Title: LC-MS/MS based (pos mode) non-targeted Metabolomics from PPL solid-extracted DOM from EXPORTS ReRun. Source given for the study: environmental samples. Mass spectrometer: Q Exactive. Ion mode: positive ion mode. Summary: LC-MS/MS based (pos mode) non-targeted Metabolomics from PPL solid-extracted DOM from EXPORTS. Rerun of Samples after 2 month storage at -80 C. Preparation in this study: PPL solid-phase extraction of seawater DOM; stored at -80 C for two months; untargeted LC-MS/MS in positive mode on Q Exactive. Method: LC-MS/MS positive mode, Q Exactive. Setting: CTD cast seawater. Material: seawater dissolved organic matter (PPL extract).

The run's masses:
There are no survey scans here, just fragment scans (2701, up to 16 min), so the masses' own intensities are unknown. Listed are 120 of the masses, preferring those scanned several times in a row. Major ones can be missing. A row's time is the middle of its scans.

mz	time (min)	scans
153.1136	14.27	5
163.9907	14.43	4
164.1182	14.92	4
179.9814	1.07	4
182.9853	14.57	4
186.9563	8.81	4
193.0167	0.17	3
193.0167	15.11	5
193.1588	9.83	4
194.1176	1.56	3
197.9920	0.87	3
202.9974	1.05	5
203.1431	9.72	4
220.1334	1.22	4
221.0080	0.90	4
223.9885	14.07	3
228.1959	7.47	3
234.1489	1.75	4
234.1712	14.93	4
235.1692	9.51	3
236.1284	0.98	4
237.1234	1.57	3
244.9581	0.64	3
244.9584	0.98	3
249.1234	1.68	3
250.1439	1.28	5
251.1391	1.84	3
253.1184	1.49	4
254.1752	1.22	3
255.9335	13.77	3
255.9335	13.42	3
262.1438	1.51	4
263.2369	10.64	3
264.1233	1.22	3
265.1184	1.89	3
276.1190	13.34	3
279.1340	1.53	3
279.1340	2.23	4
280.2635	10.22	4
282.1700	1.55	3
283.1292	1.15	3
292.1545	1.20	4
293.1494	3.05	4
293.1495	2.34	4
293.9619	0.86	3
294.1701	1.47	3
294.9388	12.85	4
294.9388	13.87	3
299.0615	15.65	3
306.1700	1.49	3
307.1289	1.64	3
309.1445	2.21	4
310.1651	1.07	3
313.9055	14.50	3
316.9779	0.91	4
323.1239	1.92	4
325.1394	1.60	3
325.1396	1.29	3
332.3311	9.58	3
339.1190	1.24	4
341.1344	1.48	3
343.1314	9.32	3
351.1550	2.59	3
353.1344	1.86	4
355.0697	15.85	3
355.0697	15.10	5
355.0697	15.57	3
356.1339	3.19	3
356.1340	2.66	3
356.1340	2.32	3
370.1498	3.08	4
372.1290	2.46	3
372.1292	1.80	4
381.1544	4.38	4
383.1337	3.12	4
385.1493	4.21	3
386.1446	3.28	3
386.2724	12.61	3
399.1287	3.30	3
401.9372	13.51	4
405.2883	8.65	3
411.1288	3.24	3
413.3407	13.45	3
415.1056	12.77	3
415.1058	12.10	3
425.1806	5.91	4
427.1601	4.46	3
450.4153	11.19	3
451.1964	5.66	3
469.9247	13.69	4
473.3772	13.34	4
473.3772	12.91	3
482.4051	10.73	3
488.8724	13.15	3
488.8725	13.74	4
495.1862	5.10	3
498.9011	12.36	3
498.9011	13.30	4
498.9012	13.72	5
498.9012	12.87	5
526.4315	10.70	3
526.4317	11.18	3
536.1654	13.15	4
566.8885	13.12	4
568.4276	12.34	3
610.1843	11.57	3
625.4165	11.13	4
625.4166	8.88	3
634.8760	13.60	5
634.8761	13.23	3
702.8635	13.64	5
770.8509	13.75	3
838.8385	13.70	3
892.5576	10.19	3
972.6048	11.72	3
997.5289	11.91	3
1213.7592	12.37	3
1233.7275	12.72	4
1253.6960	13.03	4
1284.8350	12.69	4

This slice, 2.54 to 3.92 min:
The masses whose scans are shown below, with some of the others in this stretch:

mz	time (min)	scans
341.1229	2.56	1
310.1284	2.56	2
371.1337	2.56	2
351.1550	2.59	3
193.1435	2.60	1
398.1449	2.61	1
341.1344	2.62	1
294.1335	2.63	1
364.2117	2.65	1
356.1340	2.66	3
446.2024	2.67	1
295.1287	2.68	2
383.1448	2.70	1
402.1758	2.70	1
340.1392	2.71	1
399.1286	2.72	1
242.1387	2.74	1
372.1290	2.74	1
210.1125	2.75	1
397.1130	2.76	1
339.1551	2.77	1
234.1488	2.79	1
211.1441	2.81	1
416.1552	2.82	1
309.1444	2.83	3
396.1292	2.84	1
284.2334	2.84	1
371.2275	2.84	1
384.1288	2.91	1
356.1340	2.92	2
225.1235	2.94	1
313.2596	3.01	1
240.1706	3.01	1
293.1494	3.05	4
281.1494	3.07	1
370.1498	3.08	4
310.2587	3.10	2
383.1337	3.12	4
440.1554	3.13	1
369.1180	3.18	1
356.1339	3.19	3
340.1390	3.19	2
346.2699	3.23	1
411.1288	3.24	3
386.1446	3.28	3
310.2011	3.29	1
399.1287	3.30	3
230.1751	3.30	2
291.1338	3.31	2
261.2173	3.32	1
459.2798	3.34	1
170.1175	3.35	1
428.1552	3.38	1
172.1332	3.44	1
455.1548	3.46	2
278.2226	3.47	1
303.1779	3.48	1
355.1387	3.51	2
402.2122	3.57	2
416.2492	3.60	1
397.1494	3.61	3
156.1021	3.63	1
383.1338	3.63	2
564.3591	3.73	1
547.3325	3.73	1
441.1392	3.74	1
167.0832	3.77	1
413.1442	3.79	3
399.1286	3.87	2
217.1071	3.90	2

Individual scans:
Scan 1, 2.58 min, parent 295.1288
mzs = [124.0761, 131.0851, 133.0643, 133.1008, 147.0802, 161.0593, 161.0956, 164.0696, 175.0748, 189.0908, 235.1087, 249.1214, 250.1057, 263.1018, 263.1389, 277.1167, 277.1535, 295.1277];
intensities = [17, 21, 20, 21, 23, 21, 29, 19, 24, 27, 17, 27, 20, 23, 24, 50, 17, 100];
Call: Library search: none. No confident formula. Mass differences fit C2H4O2 to 235.1087. Fragments with one fitting formula: 124.0761 C7H10NO+.

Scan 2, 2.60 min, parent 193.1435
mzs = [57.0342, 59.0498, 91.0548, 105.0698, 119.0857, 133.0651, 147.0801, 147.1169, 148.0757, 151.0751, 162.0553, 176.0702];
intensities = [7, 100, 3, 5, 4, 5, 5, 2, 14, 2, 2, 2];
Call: Likely formula C9H20O4 ([M+H]+, ion C9H21O4+). Confidence 0.96. Class: Organooxygen compounds.
Peaks: m/z 57.0342 C3H5O+; m/z 59.0498 C3H7O+; m/z 105.0698 C8H9+
Chance of each structure for C9H20O4 [M+H]+: 2-[2-(2-hydroxypropoxy)propoxy]propan-1-ol, CC(O)COC(C)COC(C)CO, p=33%; 3-[3-(3-hydroxypropoxy)propoxy]propan-1-ol, OCCCOCCCOCCCO, p=7%; other, p=60%

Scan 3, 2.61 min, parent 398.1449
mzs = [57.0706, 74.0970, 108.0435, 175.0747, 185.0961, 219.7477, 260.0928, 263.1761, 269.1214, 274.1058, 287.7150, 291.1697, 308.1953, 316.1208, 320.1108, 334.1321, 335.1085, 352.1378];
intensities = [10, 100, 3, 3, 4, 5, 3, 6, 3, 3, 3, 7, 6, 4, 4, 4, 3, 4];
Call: Tentative composition C18H24NO9+. This scan alone may not settle the call. Confidence 0.82.
Peaks: m/z 57.0706 C4H9+; m/z 74.0970 C4H12N+

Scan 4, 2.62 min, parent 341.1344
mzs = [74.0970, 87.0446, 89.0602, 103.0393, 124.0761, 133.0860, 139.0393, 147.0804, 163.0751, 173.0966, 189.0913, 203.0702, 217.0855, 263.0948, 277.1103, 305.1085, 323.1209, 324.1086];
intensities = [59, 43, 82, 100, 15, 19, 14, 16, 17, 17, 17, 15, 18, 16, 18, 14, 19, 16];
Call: Likely formula C15H17NO7 ([M+NH4]+, ion C15H21N2O7+). Confidence 0.71.
Peaks: m/z 74.0970 C4H12N+; m/z 87.0446 C4H7O2+; m/z 89.0602 C4H9O2+; m/z 103.0393 C4H7O3+; m/z 124.0761 C7H10NO+; m/z 133.0860 C6H13O3+; m/z 139.0393 C7H7O3+; m/z 147.0804 C10H11O+; m/z 163.0751 C10H11O2+; m/z 173.0966 C12H13O+; m/z 189.0913 C12H13O2+; m/z 203.0702 C12H11O3+; m/z 324.1086 C15H18NO7+ (NH3 lost)

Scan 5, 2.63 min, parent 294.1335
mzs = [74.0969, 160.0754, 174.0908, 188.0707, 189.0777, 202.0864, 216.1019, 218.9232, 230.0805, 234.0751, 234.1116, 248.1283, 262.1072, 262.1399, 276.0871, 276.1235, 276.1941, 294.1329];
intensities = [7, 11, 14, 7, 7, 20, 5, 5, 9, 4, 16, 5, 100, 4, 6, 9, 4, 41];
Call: The ion is C15H20NO5+. This scan alone may not settle the call.

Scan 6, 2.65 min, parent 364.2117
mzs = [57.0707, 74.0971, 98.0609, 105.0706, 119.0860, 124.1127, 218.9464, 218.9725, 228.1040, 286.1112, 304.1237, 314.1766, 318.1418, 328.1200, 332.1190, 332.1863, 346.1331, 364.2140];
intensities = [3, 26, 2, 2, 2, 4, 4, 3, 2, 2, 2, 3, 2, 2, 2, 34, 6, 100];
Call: Tentative composition C20H30NO5+. Confidence 0.75.
Peaks: m/z 57.0707 C4H9+; m/z 74.0971 C4H12N+; m/z 98.0609 C5H8NO+; m/z 105.0706 C8H9+; m/z 119.0860 C9H11+; m/z 124.1127 C8H14N+; m/z 314.1766 C19H24NO3+; m/z 332.1863 C19H26NO4+ (CH4O lost); m/z 364.2140 precursor

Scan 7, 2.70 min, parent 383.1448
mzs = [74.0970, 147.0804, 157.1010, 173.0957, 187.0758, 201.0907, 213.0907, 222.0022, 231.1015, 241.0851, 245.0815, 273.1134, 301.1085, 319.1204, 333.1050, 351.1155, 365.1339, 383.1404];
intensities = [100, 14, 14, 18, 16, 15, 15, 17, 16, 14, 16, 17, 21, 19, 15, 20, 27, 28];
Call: Tentative composition C17H23N2O8+. This ion alone may not settle the call. Confidence 0.59.
Peaks: m/z 74.0970 C4H12N+; m/z 147.0804 C10H11O+; m/z 157.1010 C12H13+; m/z 173.0957 C12H13O+; m/z 187.0758 C12H11O2+; m/z 201.0907 C13H13O2+; m/z 213.0907 C14H13O2+; m/z 231.1015 C14H15O3+; m/z 245.0815 C14H13O4+; m/z 273.1134 C16H17O4+

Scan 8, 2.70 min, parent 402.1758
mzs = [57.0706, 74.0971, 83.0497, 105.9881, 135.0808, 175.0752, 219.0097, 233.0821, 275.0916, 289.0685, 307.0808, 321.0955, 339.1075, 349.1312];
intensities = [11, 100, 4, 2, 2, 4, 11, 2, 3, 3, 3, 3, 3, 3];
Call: Tentative composition C18H28NO9+. Confidence 0.57.
Peaks: m/z 57.0706 C4H9+; m/z 74.0971 C4H12N+

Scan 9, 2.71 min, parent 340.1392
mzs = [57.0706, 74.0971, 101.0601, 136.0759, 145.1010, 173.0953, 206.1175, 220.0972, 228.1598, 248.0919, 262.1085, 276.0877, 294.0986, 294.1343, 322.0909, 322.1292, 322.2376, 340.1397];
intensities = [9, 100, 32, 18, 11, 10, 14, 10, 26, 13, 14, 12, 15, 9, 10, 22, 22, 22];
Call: The ion is C16H22NO7+. This scan alone may not settle the call. Confidence 0.95.
Peaks: m/z 57.0706 C4H9+; m/z 74.0971 C4H12N+; m/z 101.0601 C5H9O2+; m/z 136.0759 C8H10NO+; m/z 145.1010 C11H13+; m/z 206.1175 C12H16NO2+; m/z 220.0972 C12H14NO3+; m/z 248.0919 C13H14NO4+ (C3H8O3 lost); m/z 262.1085 C14H16NO4+ (C2H6O3 lost); m/z 276.0877 C14H14NO5+; m/z 294.0986 C14H16NO6+ (C2H6O lost); m/z 294.1343 C15H20NO5+ (CH2O2 lost); m/z 322.1292 C16H20NO6+ (H2O lost); m/z 340.1397 precursor

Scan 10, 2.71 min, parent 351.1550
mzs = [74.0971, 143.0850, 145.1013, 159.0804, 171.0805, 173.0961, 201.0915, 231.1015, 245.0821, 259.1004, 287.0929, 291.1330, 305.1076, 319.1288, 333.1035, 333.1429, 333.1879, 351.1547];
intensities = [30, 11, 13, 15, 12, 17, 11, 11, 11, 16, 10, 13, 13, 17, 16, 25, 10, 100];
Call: Tentative composition C17H23N2O6+. This scan alone may not settle the call. Confidence 0.82.
Peaks: m/z 74.0971 C4H12N+; m/z 143.0850 C11H11+; m/z 145.1013 C11H13+; m/z 159.0804 C11H11O+; m/z 171.0805 C12H11O+; m/z 173.0961 C12H13O+; m/z 201.0915 C13H13O2+; m/z 231.1015 C14H15O3+; m/z 245.0821 C14H13O4+; m/z 287.0929 C16H15O5+; m/z 351.1547 precursor

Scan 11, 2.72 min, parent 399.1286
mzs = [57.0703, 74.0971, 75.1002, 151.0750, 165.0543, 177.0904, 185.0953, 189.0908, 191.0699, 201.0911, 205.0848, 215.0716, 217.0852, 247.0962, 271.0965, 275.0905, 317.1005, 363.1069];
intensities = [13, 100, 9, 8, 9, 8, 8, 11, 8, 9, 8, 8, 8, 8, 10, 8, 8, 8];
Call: Tentative composition C18H23O10+. This scan alone may not settle the call. Much of the strong signal is not assigned to this ion.

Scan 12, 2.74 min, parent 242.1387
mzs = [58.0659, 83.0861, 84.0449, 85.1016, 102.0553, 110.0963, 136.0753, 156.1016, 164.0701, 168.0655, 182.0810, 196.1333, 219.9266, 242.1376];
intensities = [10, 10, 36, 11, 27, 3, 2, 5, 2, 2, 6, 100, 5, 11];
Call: The ion is C12H20NO4+. Confidence 0.99.
Peaks: m/z 58.0659 C3H8N+; m/z 83.0861 C6H11+; m/z 84.0449 C4H6NO+; m/z 85.1016 C6H13+; m/z 102.0553 C4H8NO2+; m/z 156.1016 C8H14NO2+ (C4H6O2 lost); m/z 182.0810 C9H12NO3+ (C3H8O lost); m/z 196.1333 C11H18NO2+ (CH2O2 lost); m/z 242.1376 precursor

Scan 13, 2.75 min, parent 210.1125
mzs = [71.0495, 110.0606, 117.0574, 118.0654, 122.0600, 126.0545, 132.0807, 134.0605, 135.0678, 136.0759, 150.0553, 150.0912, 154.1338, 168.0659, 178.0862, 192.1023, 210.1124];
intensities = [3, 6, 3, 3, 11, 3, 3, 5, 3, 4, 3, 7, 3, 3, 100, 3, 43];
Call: Likely formula C11H15NO3 ([M+H]+, ion C11H16NO3+). Confidence 0.88.
Peaks: m/z 110.0606 C6H8NO+; m/z 122.0600 C7H8NO+ (C4H8O2 lost); m/z 134.0605 C8H8NO+ (C3H8O2 lost); m/z 150.0912 C9H12NO+ (C2H4O2 lost); m/z 178.0862 C10H12NO2+ (CH4O lost); m/z 210.1124 precursor

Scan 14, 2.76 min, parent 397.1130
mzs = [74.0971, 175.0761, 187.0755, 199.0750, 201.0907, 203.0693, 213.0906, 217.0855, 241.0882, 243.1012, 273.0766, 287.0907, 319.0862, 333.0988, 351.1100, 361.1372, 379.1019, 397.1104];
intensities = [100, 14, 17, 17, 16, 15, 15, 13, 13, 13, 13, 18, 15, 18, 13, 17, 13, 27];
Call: Tentative composition C18H21O10+.

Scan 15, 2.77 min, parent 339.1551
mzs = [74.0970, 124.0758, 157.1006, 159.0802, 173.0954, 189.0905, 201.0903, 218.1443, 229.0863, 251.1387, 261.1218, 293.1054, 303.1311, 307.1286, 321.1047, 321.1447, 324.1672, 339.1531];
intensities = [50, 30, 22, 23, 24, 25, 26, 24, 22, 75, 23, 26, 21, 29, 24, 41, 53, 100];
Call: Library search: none. No confident formula. Mass differences fit H2O to 321.1447, CH4O to 307.1286. Fragments with one fitting formula: 124.0758 C7H10NO+, 74.0970 C4H12N+.

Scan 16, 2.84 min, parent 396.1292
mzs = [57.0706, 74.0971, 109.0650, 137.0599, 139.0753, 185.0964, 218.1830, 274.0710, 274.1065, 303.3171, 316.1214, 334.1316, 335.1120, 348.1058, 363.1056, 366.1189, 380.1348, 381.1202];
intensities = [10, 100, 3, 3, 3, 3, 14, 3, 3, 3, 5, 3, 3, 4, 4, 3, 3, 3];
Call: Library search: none. Tentative formulas, best first: C18H22NO9+, score 0.55. Fragments with one fitting formula: 74.0971 C4H12N+.

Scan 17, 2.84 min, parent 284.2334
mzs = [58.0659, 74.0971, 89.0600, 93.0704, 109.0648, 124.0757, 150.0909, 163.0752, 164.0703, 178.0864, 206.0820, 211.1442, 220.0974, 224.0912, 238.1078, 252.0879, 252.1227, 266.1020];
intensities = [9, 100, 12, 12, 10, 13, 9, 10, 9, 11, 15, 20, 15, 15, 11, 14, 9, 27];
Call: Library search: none. Tentative formulas, best first: C15H30N3O2+, score 0.14. Fragments with one fitting formula: 124.0757 C7H10NO+, 109.0648 C7H9O+, 93.0704 C7H9+, 89.0600 C4H9O2+, 74.0971 C4H12N+.

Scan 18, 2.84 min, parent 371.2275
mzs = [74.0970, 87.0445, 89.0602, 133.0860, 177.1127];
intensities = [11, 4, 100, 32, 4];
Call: [M+H]+ of C16H34O9, probably Octaethylene glycol, OCCOCCOCCOCCOCCOCCOCCOCCO. Confidence 0.89. Class: Organooxygen compounds.
Peaks: m/z 89.0602 C4H9O2+ from *CCOCCO; m/z 133.0860 C6H13O3+ from *CCOCCOCCO; m/z 177.1127 C8H17O4+ from *CCOCCOCCOCCO
Chance of each structure for C16H34O9 [M+H]+: Octaethylene glycol, OCCOCCOCCOCCOCCOCCOCCOCCO, p=89%; other, p=11%

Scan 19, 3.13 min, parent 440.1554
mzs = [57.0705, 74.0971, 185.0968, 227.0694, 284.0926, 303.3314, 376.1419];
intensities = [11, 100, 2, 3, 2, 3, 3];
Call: Tentative composition C20H26NO10+. This ion alone may not settle the call. Confidence 0.79.
Peaks: m/z 57.0705 C4H9+; m/z 74.0971 C4H12N+

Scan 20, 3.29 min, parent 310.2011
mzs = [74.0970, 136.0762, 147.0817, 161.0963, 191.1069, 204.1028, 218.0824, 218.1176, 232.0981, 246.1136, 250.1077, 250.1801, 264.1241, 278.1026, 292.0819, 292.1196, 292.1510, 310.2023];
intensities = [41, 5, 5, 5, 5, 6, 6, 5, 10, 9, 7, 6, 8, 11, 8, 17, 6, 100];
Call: Tentative composition C17H28NO4+.

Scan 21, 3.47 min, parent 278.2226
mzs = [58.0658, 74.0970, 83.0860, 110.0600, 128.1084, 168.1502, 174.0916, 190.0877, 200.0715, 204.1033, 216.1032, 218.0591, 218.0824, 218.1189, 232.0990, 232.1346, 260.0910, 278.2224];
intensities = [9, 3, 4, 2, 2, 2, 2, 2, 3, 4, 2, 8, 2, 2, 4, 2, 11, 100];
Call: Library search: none. No confident formula. Fragments with one fitting formula: 168.1502 C9H18N3+, 110.0600 C6H8NO+, 83.0860 C6H11+, 74.0970 C4H12N+, 58.0658 C3H8N+.

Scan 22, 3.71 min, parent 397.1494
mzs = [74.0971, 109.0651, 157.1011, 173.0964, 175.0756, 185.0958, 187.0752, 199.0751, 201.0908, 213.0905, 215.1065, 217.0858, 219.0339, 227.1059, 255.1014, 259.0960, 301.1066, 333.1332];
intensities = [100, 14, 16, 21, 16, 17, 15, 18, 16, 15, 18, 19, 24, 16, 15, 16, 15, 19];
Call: Likely formula C19H24O9 ([M+H]+, ion C19H25O9+). Confidence 0.97.
Peaks: m/z 109.0651 C7H9O+; m/z 157.1011 C12H13+; m/z 173.0964 C12H13O+; m/z 175.0756 C11H11O2+; m/z 185.0958 C13H13O+; m/z 187.0752 C12H11O2+; m/z 199.0751 C13H11O2+; m/z 201.0908 C13H13O2+; m/z 215.1065 C14H15O2+; m/z 217.0858 C13H13O3+; m/z 255.1014 C16H15O3+

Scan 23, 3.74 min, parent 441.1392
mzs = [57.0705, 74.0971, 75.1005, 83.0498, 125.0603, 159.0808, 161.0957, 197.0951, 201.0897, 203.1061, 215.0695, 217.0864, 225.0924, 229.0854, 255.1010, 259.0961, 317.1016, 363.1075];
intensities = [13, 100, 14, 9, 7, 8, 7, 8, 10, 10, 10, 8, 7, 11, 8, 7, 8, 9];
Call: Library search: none. No confident formula. Fragments with one fitting formula: 125.0603 C7H9O2+, 83.0498 C5H7O+, 74.0971 C4H12N+, 57.0705 C4H9+.

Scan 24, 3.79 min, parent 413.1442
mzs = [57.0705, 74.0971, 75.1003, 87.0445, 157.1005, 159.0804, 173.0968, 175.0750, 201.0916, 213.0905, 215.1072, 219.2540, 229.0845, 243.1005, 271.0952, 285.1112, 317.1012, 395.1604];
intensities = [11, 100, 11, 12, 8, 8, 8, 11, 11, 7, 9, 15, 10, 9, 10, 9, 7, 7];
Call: The ion is C19H25O10+. This scan alone may not settle the call. Much of the strong signal is not assigned to this ion.

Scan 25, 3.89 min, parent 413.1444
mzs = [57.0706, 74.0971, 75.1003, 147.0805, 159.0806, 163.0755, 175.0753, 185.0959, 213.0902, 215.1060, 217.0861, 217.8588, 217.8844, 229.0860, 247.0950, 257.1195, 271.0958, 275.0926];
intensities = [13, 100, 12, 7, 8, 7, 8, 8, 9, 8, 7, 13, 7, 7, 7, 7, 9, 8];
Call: The ion is C19H25O10+. This scan alone may not settle the call. Much of the strong signal is not assigned to this ion.

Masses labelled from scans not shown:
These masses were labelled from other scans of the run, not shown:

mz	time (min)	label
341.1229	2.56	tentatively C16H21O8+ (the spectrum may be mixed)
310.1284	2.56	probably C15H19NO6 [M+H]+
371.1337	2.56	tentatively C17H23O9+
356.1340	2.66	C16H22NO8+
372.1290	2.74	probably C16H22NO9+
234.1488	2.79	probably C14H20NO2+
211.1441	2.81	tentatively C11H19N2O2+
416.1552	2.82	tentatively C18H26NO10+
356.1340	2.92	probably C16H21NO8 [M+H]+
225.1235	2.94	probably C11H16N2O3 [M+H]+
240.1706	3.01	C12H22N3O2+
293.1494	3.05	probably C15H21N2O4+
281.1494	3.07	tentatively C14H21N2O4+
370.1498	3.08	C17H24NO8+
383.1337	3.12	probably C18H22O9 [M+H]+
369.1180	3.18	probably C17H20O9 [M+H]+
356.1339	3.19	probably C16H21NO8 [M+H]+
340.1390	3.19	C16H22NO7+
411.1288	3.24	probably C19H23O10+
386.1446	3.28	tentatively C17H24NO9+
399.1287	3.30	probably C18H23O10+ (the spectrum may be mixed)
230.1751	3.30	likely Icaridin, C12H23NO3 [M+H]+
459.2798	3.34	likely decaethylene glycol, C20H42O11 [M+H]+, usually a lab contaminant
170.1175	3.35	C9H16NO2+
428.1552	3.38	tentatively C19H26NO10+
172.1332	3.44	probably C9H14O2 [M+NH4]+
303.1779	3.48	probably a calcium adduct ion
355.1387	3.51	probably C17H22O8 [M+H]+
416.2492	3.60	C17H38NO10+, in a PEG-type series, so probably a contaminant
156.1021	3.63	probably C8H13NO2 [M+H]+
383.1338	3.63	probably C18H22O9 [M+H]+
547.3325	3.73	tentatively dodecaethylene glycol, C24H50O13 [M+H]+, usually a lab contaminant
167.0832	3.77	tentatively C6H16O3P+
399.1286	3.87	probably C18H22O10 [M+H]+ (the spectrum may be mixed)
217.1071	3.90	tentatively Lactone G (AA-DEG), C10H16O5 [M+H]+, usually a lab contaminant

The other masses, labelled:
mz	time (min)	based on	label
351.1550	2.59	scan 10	tentatively C17H23N2O6+
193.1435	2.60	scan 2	probably C9H20O4 [M+H]+
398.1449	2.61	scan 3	tentatively C18H24NO9+
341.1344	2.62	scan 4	probably C15H17NO7 [M+NH4]+
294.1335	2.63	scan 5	probably C15H20NO5+
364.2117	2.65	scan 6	tentatively C20H30NO5+
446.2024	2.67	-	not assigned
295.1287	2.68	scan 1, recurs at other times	not assigned (perhaps background, or a peak's tail)
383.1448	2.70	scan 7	tentatively C17H23N2O8+
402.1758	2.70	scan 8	tentatively C18H28NO9+
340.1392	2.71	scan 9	probably C16H22NO7+
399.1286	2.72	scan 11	tentatively C18H23O10+ (the spectrum may be mixed)
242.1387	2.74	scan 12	C12H20NO4+
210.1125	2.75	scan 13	probably C11H15NO3 [M+H]+
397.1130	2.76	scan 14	tentatively C18H21O10+
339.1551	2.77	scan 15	not assigned
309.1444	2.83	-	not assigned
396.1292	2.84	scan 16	not assigned
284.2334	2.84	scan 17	not assigned
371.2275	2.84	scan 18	likely Octaethylene glycol, C16H34O9 [M+H]+, usually a lab contaminant
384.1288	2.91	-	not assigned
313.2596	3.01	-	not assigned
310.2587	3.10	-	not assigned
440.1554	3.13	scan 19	tentatively C20H26NO10+
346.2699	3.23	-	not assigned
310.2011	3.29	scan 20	tentatively C17H28NO4+
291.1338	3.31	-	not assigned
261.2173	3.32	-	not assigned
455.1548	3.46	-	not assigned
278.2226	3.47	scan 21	not assigned
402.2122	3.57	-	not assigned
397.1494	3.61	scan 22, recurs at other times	probably C19H24O9 [M+H]+ (perhaps background, or a peak's tail)
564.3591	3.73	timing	probably [M+NH4]+ of the molecule that gives 547.3325 (tentatively dodecaethylene glycol), usually a lab contaminant
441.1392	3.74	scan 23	not assigned
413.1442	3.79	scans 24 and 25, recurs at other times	probably C19H25O10+ (the spectrum may be mixed) (perhaps background, or a peak's tail)

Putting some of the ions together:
- At 3.73 min, 2 masses probably come from one molecule, tentatively dodecaethylene glycol (C24H50O13), usually a lab contaminant: 547.3325 [M+H]+ and 564.3591 [M+NH4]+.